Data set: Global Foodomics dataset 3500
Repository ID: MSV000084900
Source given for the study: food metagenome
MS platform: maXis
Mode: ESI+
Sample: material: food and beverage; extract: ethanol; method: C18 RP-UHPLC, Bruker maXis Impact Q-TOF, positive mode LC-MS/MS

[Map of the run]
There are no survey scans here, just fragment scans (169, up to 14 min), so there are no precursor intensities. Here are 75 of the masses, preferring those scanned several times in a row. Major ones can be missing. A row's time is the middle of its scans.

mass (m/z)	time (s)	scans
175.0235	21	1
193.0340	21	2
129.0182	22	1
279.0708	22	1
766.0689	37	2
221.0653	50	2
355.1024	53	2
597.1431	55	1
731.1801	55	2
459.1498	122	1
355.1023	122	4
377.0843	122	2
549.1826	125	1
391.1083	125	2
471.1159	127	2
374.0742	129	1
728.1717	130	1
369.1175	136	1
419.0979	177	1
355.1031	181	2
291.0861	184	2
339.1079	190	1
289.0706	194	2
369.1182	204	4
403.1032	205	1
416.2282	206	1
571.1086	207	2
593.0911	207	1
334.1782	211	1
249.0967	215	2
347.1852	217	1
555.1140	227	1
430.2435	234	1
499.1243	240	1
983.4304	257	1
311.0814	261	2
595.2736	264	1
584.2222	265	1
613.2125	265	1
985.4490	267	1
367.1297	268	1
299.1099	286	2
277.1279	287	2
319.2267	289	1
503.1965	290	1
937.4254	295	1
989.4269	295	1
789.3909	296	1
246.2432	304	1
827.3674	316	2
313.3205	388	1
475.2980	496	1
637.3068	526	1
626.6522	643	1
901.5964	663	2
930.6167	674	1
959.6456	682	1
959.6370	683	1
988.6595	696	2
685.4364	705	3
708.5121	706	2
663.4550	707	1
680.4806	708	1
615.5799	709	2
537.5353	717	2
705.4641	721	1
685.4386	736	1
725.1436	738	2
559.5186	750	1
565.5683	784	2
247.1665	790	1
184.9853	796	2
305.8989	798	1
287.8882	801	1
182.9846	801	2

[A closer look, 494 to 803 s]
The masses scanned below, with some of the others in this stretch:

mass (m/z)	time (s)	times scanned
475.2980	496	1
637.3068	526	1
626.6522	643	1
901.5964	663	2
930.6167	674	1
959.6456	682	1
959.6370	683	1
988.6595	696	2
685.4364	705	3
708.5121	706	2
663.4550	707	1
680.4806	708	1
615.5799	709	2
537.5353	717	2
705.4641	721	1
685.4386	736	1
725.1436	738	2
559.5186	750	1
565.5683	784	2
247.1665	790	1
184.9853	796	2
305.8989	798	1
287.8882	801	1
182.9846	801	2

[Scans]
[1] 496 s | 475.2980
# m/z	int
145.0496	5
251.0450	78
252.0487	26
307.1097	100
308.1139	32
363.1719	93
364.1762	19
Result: C28H44O4P+; most likely C28H43O4P as [M+H]+. No structure assigned.
Assigned peaks:
307.1097: C16H20O4P+
363.1719: C20H28O4P+

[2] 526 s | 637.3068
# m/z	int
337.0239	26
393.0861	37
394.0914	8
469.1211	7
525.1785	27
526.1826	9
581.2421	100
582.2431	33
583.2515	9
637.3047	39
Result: Ion formula probably C33H51O8P2+.
Ranked candidates for C33H50O8P2 [M+H]+:
CC(C)(C)c1ccc(OP2(=O)OCC3(CO2)COP(=O)(Oc2ccc(C(C)(C)C)cc2C(C)(C)C)OC3)c(C(C)(C)C)c1 (0.47)
not listed (0.53)
Assigned peaks:
337.0239: C11H15O8P2+
393.0861: C15H23O8P2+
525.1785: C25H35O8P2+
581.2421: C29H43O8P2+ (loss of C4H8)
637.3047: precursor

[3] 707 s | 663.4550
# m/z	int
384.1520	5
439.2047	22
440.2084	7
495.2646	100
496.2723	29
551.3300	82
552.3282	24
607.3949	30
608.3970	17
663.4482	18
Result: C42H63O4P, seen as [M+H]+. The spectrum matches Tris(2,4-di-tert-butylphenyl)phosphate, CC(C)(C)c1ccc(OP(=O)(Oc2ccc(C(C)(C)C)cc2C(C)(C)C)Oc2ccc(C(C)(C)C)cc2C(C)(C)C)c(C(C)(C)C)c1 (MSI level 2).
Assigned peaks:
439.2047: C26H32O4P+
495.2646: C30H40O4P+
496.2723: C30H41O4P+•
551.3300: C34H48O4P+
608.3970: C38H57O4P+•
663.4482: precursor

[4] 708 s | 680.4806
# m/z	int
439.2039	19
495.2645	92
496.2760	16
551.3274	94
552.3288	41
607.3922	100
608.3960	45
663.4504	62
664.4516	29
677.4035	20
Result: Appears at about the same time as scan 3, and the two masses fit one molecule, C42H63O4P, as [M+H]+ there and [M+NH4]+ here. [M+NH4]+ of C42H63O4P, probably Tris(2,4-di-tert-butylphenyl)phosphate, CC(C)(C)c1ccc(OP(=O)(Oc2ccc(C(C)(C)C)cc2C(C)(C)C)Oc2ccc(C(C)(C)C)cc2C(C)(C)C)c(C(C)(C)C)c1. Class: Organic phosphoric acids and derivatives.
Ranked candidates for C42H63O4P [M+NH4]+:
Tris(2,4-di-tert-butylphenyl)phosphate, CC(C)(C)c1ccc(OP(=O)(Oc2ccc(C(C)(C)C)cc2C(C)(C)C)Oc2ccc(C(C)(C)C)cc2C(C)(C)C)c(C(C)(C)C)c1 (0.79)
not listed (0.21)
Assigned peaks:
439.2039: C26H32O4P+
495.2645: C30H40O4P+
551.3274: C34H48O4P+
607.3922: C38H56O4P+ (loss of C4H11N)

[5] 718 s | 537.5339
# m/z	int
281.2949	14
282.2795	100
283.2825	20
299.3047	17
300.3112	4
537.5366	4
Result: Tentatively N-[2-(hexadecanoylamino)ethyl]hexadecanamide, CCCCCCCCCCCCCCCC(=O)NCCNC(=O)CCCCCCCCCCCCCCC or a related isomer (C34H68N2O2, [M+H]+).
Assigned peaks:
281.2949: C18H37N2+
282.2795: C18H36NO+
299.3047: C18H39N2O+
537.5366: precursor

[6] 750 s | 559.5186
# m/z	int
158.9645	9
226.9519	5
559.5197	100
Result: Likely inorganic or metal-containing ion. This scan alone may not settle the call.

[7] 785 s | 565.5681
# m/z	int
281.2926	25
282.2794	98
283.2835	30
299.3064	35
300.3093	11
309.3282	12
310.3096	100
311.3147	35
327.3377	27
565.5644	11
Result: Tentatively N-[2-(hexadecanoylamino)ethyl]octadecanamide, CCCCCCCCCCCCCCCCCC(=O)NCCNC(=O)CCCCCCCCCCCCCCC or a related isomer (C36H72N2O2, [M+H]+). This scan alone may not settle the call.
Assigned peaks:
282.2794: C18H36NO+
299.3064: C18H39N2O+
310.3096: C20H40NO+
327.3377: C20H43N2O+
565.5644: precursor

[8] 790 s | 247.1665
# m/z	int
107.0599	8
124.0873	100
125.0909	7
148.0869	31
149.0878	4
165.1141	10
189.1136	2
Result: Ion formula probably C12H19N6+.
Assigned peaks:
107.0599: C6H7N2+
124.0873: C6H10N3+
148.0869: C8H10N3+ (loss of C4H9N3)
165.1141: C8H13N4+ (loss of C4H6N2)

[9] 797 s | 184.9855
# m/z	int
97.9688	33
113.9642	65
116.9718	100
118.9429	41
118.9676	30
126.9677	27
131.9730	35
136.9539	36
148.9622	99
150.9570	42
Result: Likely inorganic or metal-containing ion.

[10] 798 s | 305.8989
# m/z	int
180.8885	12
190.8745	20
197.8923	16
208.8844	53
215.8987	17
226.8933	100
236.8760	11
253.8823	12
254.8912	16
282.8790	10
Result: Likely inorganic or metal-containing ion.

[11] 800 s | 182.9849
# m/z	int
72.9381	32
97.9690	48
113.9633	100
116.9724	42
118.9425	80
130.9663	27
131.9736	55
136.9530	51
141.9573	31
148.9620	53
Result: Likely inorganic or metal-containing ion.

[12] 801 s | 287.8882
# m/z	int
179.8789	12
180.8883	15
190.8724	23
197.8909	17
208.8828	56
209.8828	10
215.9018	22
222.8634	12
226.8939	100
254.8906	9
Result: Likely inorganic or metal-containing ion.

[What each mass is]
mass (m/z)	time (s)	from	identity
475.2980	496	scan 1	probably C28H43O4P [M+H]+
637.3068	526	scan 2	tentatively C33H51O8P2+
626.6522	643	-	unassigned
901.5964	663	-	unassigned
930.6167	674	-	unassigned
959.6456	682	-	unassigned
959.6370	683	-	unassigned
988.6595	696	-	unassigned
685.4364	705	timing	probably [M+Na]+ of the molecule that gives 663.4550 (putatively Tris(2,4-di-tert-butylphenyl)phosphate), usually a lab contaminant
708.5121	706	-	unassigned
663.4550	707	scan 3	putatively Tris(2,4-di-tert-butylphenyl)phosphate, C42H63O4P [M+H]+, usually a lab contaminant
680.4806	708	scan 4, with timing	probably [M+NH4]+ of the molecule that gives 663.4550 (putatively Tris(2,4-di-tert-butylphenyl)phosphate), usually a lab contaminant
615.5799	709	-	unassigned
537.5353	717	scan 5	tentatively N-[2-(hexadecanoylamino)ethyl]hexadecanamide or an isomer, C34H68N2O2 [M+H]+, usually a lab contaminant
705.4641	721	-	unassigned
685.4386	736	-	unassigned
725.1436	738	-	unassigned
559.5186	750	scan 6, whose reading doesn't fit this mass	unassigned
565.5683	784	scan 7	tentatively N-[2-(hexadecanoylamino)ethyl]octadecanamide or an isomer, C36H72N2O2 [M+H]+, usually a lab contaminant
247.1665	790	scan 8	tentatively C12H19N6+
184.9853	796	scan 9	probably an inorganic or metal-containing ion
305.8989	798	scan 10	probably an inorganic or metal-containing ion
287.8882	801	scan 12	probably an inorganic or metal-containing ion
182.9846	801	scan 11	probably an inorganic or metal-containing ion

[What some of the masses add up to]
- At 707 s, 3 masses probably come from one molecule, putatively Tris(2,4-di-tert-butylphenyl)phosphate (C42H63O4P), usually a lab contaminant: 663.4550 [M+H]+, 685.4364 [M+Na]+ and 680.4806 [M+NH4]+.